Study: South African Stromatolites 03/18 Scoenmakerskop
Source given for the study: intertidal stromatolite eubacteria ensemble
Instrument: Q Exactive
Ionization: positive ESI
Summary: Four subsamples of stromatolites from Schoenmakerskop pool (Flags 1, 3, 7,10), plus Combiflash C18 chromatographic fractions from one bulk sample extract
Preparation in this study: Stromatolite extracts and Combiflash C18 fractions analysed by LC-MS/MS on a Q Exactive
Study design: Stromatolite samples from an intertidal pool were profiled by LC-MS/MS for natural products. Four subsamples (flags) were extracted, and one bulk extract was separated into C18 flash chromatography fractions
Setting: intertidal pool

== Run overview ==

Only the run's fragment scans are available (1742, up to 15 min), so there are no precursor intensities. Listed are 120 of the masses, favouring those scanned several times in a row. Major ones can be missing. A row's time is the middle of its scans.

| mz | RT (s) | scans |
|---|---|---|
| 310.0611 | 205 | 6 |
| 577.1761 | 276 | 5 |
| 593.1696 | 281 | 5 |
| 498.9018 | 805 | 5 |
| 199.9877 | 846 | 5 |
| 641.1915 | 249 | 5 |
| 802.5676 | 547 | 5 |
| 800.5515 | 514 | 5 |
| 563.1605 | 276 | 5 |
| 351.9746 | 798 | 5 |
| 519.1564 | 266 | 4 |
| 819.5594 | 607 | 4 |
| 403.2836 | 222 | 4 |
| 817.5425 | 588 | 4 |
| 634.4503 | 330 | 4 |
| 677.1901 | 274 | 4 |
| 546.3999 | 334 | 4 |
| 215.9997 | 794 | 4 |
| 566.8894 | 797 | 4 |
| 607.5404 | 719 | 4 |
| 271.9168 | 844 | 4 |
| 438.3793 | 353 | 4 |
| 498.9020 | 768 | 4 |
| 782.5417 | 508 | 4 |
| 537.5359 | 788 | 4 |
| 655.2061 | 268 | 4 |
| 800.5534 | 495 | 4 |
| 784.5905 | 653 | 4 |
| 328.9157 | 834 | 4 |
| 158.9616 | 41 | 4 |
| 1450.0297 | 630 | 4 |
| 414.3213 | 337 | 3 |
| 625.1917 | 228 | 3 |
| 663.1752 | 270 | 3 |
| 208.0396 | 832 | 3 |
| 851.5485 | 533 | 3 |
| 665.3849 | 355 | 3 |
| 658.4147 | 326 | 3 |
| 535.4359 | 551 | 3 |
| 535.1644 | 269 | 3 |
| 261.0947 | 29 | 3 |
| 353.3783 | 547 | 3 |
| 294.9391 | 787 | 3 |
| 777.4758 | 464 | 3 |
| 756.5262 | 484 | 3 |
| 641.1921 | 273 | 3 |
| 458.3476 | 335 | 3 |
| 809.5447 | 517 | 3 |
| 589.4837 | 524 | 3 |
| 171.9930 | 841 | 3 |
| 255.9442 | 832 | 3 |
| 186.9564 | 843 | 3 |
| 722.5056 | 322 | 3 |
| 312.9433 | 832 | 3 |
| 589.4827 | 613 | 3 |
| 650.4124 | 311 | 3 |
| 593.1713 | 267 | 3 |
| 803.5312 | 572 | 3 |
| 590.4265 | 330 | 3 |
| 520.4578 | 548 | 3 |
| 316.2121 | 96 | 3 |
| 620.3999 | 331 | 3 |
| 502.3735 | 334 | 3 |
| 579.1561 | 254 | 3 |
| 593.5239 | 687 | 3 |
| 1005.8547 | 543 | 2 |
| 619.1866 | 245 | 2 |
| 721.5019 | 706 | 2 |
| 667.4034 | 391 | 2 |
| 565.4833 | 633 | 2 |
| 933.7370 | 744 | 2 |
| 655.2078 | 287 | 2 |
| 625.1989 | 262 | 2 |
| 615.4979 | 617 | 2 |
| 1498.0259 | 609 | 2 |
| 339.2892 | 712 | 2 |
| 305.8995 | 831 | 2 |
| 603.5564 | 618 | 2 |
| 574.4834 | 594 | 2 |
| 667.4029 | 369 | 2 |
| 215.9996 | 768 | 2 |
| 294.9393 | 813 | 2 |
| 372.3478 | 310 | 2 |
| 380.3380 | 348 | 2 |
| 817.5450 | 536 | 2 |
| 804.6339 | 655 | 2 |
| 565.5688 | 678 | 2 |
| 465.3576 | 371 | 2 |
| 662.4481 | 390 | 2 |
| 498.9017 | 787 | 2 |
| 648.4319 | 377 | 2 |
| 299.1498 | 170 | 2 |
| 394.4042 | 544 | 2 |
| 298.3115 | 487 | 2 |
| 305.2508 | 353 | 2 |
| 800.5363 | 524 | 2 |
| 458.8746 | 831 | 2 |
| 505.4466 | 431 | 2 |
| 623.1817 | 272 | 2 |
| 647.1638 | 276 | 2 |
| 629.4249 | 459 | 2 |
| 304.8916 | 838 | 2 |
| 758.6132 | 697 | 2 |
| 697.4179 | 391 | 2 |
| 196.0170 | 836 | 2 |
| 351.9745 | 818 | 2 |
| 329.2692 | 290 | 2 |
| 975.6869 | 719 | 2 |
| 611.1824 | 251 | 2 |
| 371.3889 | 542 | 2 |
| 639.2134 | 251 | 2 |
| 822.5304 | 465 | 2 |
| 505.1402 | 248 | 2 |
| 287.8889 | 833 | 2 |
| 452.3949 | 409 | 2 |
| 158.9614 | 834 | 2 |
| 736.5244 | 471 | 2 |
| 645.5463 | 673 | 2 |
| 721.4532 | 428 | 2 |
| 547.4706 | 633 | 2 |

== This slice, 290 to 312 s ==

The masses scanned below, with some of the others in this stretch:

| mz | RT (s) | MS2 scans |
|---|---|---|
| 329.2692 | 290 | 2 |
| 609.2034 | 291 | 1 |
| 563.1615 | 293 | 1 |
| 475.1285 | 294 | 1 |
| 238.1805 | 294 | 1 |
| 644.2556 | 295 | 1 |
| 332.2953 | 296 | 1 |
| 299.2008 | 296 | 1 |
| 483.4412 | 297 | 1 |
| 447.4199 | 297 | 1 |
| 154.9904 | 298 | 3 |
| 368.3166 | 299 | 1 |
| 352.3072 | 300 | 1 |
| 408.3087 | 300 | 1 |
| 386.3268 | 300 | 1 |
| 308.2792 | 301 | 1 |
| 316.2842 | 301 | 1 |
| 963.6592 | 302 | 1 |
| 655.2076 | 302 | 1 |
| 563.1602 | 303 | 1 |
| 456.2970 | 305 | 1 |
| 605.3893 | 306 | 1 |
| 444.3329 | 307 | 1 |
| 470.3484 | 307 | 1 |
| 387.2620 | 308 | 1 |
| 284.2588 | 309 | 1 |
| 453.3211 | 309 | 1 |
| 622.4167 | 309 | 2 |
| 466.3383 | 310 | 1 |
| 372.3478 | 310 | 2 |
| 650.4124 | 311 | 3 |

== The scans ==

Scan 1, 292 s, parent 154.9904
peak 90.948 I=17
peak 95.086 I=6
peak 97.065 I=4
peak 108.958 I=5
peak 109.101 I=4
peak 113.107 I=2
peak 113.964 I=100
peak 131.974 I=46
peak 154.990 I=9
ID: Reads as iron adduct ion (FeC4H7N2O+). Estimated probability 0.92.

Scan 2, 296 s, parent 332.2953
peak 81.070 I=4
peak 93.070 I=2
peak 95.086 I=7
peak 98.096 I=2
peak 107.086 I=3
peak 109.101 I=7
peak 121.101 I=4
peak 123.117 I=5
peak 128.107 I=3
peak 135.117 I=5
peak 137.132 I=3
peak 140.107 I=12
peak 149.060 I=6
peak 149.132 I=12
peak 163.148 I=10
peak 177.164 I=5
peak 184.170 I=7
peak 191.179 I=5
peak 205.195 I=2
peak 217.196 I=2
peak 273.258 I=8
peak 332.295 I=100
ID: Ion C22H38NO+, likely [M+H]+ of C22H37NO; structure open. Estimated probability 0.75.
Ranked candidates for C22H37NO [M+H]+: 11% CC(=O)NCC=C(C)CCC=C(C)CCC=C(C)CCC=C(C)C | 89% none of these
Annotated peaks: 81.070 C6H9+ | 93.070 C7H9+ | 95.086 C7H11+ | 98.096 C6H12N+ | 107.086 C8H11+ | 109.101 C8H13+ | 121.101 C9H13+ | 123.117 C9H15+ | 128.107 C7H14NO+ | 135.117 C10H15+ | 137.132 C10H17+ | 140.107 C8H14NO+ | 149.132 C11H17+ | 163.148 C12H19+ | 177.164 C13H21+ | 184.170 C11H22NO+ | 191.179 C14H23+ | 205.195 C15H25+ | 217.196 C16H25+ | 273.258 C20H33+ (C2H5NO lost) | 332.295 C22H38NO+ (precursor)

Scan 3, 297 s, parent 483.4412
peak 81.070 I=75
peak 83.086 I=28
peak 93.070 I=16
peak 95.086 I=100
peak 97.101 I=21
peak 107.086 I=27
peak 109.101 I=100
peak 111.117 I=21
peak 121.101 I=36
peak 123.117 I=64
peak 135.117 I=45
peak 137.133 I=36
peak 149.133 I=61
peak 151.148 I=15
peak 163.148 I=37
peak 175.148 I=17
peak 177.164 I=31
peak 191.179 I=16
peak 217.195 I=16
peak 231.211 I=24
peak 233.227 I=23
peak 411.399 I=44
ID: Ion C30H59O4+, likely [M+H]+ of C30H58O4; structure open. Estimated probability 0.82. Class: Glycerolipids.
Annotated peaks: 81.070 C6H9+ | 83.086 C6H11+ | 93.070 C7H9+ | 95.086 C7H11+ | 97.101 C7H13+ | 107.086 C8H11+ | 109.101 C8H13+ | 111.117 C8H15+ | 121.101 C9H13+ | 123.117 C9H15+ | 135.117 C10H15+ | 137.133 C10H17+ | 149.133 C11H17+ | 151.148 C11H19+ | 163.148 C12H19+ | 175.148 C13H19+ | 177.164 C13H21+ | 191.179 C14H23+ | 217.195 C16H25+ | 231.211 C17H27+ | 233.227 C17H29+ | 411.399 C30H51+

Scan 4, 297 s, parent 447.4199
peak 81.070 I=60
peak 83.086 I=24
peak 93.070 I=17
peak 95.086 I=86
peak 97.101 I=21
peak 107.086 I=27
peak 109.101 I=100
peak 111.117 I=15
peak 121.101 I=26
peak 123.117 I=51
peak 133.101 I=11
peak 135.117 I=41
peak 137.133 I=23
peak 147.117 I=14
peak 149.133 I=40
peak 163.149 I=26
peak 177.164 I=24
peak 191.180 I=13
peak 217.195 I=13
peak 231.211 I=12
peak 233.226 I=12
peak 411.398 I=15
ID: Comes out with scan 3, and the two masses fit one molecule, C30H58O4, as [M+H]+ there and [M+H-2H2O]+ here. The ion is then C30H55O2+.
Annotated peaks: 81.070 C6H9+ | 83.086 C6H11+ | 93.070 C7H9+ | 95.086 C7H11+ | 97.101 C7H13+ | 107.086 C8H11+ | 109.101 C8H13+ | 111.117 C8H15+ | 121.101 C9H13+ | 123.117 C9H15+ | 133.101 C10H13+ | 135.117 C10H15+ | 137.133 C10H17+ | 147.117 C11H15+ | 149.133 C11H17+ | 163.149 C12H19+ | 177.164 C13H21+ | 191.180 C14H23+ | 217.195 C16H25+ | 231.211 C17H27+ | 233.226 C17H29+ | 411.398 C30H51+ (2 H2O lost)

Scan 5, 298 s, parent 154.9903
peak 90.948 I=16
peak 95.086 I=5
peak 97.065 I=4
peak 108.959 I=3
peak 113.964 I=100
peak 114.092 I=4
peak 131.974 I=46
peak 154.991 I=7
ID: Reads as iron adduct ion (FeC4H7N2O+). Estimated probability 0.92.

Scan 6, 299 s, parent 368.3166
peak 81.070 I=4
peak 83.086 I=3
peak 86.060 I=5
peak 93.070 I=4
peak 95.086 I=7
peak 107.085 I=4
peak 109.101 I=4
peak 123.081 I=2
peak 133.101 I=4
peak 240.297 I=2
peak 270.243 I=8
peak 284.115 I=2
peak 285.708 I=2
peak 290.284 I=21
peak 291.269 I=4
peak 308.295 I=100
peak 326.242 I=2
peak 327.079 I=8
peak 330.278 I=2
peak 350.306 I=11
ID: Ion C22H42NO3+, likely [M+H]+ of C22H41NO3; structure open. Estimated probability 0.74.
Ranked candidates for C22H41NO3 [M+H]+: 44% 3-O-acetylspectaline, CC(=O)CCCCCCCCCCCCC1CCC(OC(C)=O)C(C)N1 | 5% CCCCCCCCC=CCCCCCCCC(=O)C(CO)NC(C)=O (in silico) | 51% none of these
Annotated peaks: 86.060 C4H8NO+ | 93.070 C7H9+ | 95.086 C7H11+ | 270.243 C16H32NO2+ (C6H10O lost) | 290.284 C20H36N+ (C2H6O3 lost) | 291.269 C20H35O+ (C2H7NO2 lost) | 308.295 C20H38NO+ (C2H4O2 lost) | 350.306 C22H40NO2+ (H2O lost)

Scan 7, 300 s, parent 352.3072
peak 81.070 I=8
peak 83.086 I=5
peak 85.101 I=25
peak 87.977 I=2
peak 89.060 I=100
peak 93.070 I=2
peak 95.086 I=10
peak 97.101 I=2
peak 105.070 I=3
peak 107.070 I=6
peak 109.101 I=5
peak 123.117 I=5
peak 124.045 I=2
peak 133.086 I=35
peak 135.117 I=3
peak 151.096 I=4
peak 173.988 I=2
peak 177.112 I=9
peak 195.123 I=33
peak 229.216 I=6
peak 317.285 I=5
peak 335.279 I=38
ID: Ion C18H42NO5+, likely [M+NH4]+ of C18H38O5; structure open. Estimated probability 0.97. Class: Organooxygen compounds.
Ranked candidates for C18H38O5 [M+NH4]+: 37% 2-[2-[2-(2-decoxyethoxy)ethoxy]ethoxy]ethanol, CCCCCCCCCCOCCOCCOCCOCCO | 5% 2-[2-[2-[2-(8-methylnonoxy)ethoxy]ethoxy]ethoxy]ethanol, CC(C)CCCCCCCOCCOCCOCCOCCO | 58% none of these
Annotated peaks: 81.070 C6H9+ | 83.086 C6H11+ | 85.101 C6H13+ | 95.086 C7H11+ | 107.070 C4H11O3+ | 109.101 C8H13+ | 123.117 C9H15+ | 195.123 C8H19O5+ | 335.279 C18H39O5+ (NH3 lost)

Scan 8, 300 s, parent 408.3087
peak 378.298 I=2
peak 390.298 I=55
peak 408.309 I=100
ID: Best ion formula, uncertain: C22H43NNaO4+. Estimated probability 0.89.
Annotated peaks: 390.298 C22H41NNaO3+ (H2O lost) | 408.309 C22H43NNaO4+ (precursor)

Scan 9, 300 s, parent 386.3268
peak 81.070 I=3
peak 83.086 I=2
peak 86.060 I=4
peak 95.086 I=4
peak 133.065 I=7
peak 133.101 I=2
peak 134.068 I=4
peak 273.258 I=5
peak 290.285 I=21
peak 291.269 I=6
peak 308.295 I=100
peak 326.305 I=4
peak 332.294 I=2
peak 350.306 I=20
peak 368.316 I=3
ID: Ion formula C22H44NO4+; adduct and structure open. Estimated probability 1.00.
Annotated peaks: 86.060 C4H8NO+ | 133.065 C9H9O+ | 273.258 C20H33+ | 290.285 C20H36N+ | 291.269 C20H35O+ | 308.295 C20H38NO+ (C2H6O3 lost) | 350.306 C22H40NO2+ (2 H2O lost)

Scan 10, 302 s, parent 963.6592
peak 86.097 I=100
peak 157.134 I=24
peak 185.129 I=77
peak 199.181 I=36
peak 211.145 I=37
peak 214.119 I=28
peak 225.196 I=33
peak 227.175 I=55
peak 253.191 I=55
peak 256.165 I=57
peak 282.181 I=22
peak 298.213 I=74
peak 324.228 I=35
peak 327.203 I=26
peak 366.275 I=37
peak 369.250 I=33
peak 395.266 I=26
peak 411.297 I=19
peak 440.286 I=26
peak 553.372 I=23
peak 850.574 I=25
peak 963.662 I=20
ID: Small ions: 157.134 C8H17N2O+, 86.097 C5H12N+. No formula scored well. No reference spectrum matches.

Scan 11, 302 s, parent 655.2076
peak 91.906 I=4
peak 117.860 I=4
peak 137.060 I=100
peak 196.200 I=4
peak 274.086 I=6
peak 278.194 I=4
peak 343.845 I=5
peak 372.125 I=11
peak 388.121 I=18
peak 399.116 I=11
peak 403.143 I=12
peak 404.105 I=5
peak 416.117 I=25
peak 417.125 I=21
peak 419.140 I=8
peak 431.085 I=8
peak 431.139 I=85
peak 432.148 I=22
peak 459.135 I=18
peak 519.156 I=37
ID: Best ion formula, uncertain: C39H31N2O8+. Estimated probability 0.57.
Annotated peaks: 137.060 C8H9O2+ | 274.086 C18H12NO2+ | 372.125 C26H16N2O+• | 388.121 C26H16N2O2+• | 403.143 C27H19N2O2+ | 416.117 C27H16N2O3+• | 417.125 C27H17N2O3+ | 419.140 C27H19N2O3+ | 431.139 C28H19N2O3+ | 432.148 C28H20N2O3+• | 459.135 C29H19N2O4+ | 519.156 C31H23N2O6+

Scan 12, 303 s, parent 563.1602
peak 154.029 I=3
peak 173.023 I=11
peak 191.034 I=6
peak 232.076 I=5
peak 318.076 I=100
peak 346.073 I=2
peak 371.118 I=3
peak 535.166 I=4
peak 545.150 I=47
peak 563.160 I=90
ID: Best ion formula, uncertain: C36H23N2O5+. Estimated probability 0.57.
Annotated peaks: 191.034 C10H7O4+ | 232.076 C16H10NO+ | 318.076 C19H12NO4+ | 535.166 C35H23N2O4+ (CO lost) | 545.150 C36H21N2O4+ (H2O lost) | 563.160 C36H23N2O5+ (precursor)

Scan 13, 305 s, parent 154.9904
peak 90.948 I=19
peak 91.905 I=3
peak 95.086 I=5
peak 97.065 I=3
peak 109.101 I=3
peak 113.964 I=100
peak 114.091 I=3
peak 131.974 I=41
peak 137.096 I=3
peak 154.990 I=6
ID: Reads as iron adduct ion (FeC4H7N2O+). Estimated probability 0.92.

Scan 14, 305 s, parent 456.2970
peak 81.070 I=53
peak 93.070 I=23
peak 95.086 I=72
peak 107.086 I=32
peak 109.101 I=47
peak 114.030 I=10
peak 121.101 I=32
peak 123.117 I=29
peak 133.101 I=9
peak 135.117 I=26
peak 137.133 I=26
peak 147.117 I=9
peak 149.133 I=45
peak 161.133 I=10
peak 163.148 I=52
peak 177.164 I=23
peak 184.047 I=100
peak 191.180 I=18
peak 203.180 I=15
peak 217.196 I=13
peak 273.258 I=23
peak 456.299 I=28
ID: Small ions: 163.148 C12H19+, 161.133 C12H17+, 149.133 C11H17+, 147.117 C11H15+, 137.133 C10H17+, 135.117 C10H15+, 133.101 C10H13+, 123.117 C9H15+, 121.101 C9H13+, 109.101 C8H13+, 107.086 C8H11+, 95.086 C7H11+, 93.070 C7H9+, 81.070 C6H9+. No formula scored well. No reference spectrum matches.

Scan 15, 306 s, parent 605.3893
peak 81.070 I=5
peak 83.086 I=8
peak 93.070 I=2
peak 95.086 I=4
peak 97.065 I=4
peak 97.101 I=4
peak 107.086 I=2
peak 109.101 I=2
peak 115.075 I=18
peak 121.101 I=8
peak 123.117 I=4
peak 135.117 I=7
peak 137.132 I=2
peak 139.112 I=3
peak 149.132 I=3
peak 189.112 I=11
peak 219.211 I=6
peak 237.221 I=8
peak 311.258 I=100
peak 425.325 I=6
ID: Ranked ion formulas (unconfirmed): C31H57O11+, score 0.72. The first would be C31H56O11 as [M+H]+. Assuming C31H57O11+: assigned product ions: 425.325 C25H45O5+, 311.258 C19H35O3+, 237.221 C16H29O+, 219.211 C16H27+, 189.112 C9H17O4+, 135.117 C10H15+, 121.101 C9H13+, 115.075 C6H11O2+, 97.101 C7H13+, 97.065 C6H9O+, 95.086 C7H11+, 83.086 C6H11+, 81.070 C6H9+. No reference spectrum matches.

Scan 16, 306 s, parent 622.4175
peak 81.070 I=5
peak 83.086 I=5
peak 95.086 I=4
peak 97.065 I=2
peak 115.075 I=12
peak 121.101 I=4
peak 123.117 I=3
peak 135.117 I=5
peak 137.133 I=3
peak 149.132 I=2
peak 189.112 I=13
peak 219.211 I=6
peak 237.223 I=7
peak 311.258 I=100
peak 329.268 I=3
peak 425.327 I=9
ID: Small ions: 135.117 C10H15+, 115.075 C6H11O2+, 83.086 C6H11+, 81.070 C6H9+. Ranked ion formulas (unconfirmed): C31H60NO11+, score 0.45. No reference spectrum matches.

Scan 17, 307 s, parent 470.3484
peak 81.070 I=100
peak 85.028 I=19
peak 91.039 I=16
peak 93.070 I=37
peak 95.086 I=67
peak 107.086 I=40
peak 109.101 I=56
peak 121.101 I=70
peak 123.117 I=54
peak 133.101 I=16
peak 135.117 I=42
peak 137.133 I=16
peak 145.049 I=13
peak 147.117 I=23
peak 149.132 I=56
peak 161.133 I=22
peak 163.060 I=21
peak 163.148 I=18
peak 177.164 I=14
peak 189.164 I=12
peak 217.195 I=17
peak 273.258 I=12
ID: Ion formula C26H48NO6+; adduct and structure open. Estimated probability 0.99.
Annotated peaks: 81.070 C6H9+ | 85.028 C4H5O2+ | 91.039 C3H7O3+ | 93.070 C7H9+ | 95.086 C7H11+ | 107.086 C8H11+ | 109.101 C8H13+ | 121.101 C9H13+ | 123.117 C9H15+ | 133.101 C10H13+ | 135.117 C10H15+ | 137.133 C10H17+ | 145.049 C6H9O4+ | 147.117 C11H15+ | 149.132 C11H17+ | 161.133 C12H17+ | 163.060 C6H11O5+ | 163.148 C12H19+ | 177.164 C13H21+ | 189.164 C14H21+ | 217.195 C16H25+ | 273.258 C20H33+

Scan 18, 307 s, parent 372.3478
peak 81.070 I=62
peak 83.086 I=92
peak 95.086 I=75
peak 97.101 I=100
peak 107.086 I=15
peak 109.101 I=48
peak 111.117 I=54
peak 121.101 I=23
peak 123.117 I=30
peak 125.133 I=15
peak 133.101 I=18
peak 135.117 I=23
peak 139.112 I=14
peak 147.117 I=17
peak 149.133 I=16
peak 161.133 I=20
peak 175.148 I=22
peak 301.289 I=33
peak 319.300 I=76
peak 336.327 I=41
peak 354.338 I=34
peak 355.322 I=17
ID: Ion formula C22H46NO3+; adduct and structure open. Estimated probability 1.00.
Annotated peaks: 81.070 C6H9+ | 83.086 C6H11+ | 95.086 C7H11+ | 97.101 C7H13+ | 107.086 C8H11+ | 109.101 C8H13+ | 111.117 C8H15+ | 121.101 C9H13+ | 123.117 C9H15+ | 125.133 C9H17+ | 133.101 C10H13+ | 135.117 C10H15+ | 139.112 C9H15O+ | 147.117 C11H15+ | 149.133 C11H17+ | 161.133 C12H17+ | 175.148 C13H19+ | 301.289 C22H37+ | 319.300 C22H39O+ (2 H2O + NH3 lost) | 336.327 C22H42NO+ (2 H2O lost) | 354.338 C22H44NO2+ (H2O lost) | 355.322 C22H43O3+ (NH3 lost)

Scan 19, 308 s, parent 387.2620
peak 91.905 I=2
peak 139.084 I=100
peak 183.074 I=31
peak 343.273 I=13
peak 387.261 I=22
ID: Best ion formula, uncertain: C21H36N2NaO3+. Estimated probability 0.73.
Annotated peaks: 139.084 C5H12N2NaO+ | 183.074 C6H12N2NaO3+ | 343.273 C20H36N2NaO+ (CO2 lost) | 387.261 C21H36N2NaO3+ (precursor)

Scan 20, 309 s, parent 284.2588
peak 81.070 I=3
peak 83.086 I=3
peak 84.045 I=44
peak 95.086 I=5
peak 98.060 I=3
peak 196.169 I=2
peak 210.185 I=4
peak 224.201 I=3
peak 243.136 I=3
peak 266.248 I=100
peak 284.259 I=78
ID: Ion C17H34NO2+, likely [M+H]+ of C17H33NO2; structure open. Estimated probability 0.91.
Annotated peaks: 84.045 C4H6NO+ | 95.086 C7H11+ | 210.185 C13H24NO+ (C4H10O lost) | 266.248 C17H32NO+ (H2O lost) | 284.259 C17H34NO2+ (precursor)

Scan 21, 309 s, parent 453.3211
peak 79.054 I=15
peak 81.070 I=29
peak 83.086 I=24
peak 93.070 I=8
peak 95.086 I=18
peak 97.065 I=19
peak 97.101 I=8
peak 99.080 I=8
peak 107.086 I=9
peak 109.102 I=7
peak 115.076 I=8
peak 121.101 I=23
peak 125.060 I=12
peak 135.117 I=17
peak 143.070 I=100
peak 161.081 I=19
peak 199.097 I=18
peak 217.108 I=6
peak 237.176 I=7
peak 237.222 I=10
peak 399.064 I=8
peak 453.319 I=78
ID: Best ion formula, uncertain: C26H45O6+. Estimated probability 0.73.
Ranked candidates for C26H44O6 [M+H]+: 12% CCCC1OC(=O)C(C)C2CCC(O2)C(C)C(CCC)OC(=O)C(C)C2CCC(O2)C1C | 88% none of these
Annotated peaks: 79.054 C6H7+ | 81.070 C6H9+ | 83.086 C6H11+ | 93.070 C7H9+ | 95.086 C7H11+ | 97.065 C6H9O+ | 97.101 C7H13+ | 99.080 C6H11O+ | 107.086 C8H11+ | 109.102 C8H13+ | 115.076 C6H11O2+ | 121.101 C9H13+ | 125.060 C7H9O2+ | 135.117 C10H15+ | 143.070 C7H11O3+ | 161.081 C7H13O4+ | 199.097 C10H15O4+ | 217.108 C10H17O5+ | 237.222 C16H29O+ | 453.319 C26H45O6+ (precursor)

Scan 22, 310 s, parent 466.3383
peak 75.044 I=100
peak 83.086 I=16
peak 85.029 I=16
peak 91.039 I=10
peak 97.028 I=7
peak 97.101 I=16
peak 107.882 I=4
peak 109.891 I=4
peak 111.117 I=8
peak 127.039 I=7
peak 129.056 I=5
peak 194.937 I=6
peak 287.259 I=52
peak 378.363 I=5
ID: Best ion formula, uncertain: C23H48NO8+. Estimated probability 0.70.
Annotated peaks: 75.044 C3H7O2+ | 83.086 C6H11+ | 85.029 C4H5O2+ | 91.039 C3H7O3+ | 97.028 C5H5O2+ | 97.101 C7H13+ | 111.117 C8H15+ | 127.039 C6H7O3+ | 287.259 C17H35O3+

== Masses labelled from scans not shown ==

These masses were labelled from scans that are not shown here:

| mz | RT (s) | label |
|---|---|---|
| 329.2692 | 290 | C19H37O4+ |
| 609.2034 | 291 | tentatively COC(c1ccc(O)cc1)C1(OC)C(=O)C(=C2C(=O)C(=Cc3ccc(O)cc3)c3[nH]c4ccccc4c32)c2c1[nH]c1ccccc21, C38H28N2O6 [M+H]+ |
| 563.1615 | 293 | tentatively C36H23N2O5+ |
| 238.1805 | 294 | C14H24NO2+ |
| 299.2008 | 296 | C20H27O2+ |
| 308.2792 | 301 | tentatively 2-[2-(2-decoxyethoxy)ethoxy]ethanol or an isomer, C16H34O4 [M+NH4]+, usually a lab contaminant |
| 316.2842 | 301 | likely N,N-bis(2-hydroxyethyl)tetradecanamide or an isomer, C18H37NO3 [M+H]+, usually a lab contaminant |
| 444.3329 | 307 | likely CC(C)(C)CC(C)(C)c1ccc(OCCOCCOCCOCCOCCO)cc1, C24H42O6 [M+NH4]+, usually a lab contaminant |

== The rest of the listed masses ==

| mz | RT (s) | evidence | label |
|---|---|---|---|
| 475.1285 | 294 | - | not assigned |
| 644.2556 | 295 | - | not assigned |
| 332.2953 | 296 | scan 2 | probably C22H37NO [M+H]+ |
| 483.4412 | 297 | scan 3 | probably C30H58O4 [M+H]+ |
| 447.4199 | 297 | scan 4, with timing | probably [M+H-2H2O]+ of the molecule that gives 483.4412 (C30H58O4) |
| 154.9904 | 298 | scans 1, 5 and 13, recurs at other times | probably an iron adduct ion (perhaps background, or a peak's tail) |
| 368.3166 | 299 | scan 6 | probably C22H41NO3 [M+H]+ |
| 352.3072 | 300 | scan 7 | probably C18H38O5 [M+NH4]+ |
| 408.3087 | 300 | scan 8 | tentatively C22H43NNaO4+ |
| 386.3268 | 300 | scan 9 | C22H44NO4+ |
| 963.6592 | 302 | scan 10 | not assigned |
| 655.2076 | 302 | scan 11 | tentatively C39H31N2O8+ |
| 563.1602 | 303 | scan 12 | tentatively C36H23N2O5+ |
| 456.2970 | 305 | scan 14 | not assigned |
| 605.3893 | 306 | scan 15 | not assigned |
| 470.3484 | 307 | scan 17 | C26H48NO6+ |
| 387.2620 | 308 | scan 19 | tentatively C21H36N2NaO3+ |
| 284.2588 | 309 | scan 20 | probably C17H33NO2 [M+H]+ |
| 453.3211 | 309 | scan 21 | tentatively C26H45O6+ |
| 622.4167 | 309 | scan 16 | not assigned |
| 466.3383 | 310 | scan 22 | tentatively C23H48NO8+ |
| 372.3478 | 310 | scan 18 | C22H46NO3+ |
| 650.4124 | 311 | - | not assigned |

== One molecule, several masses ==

- At 297 s, 2 masses probably come from one molecule, C30H58O4: 483.4412 [M+H]+ and 447.4199 [M+H-2H2O]+.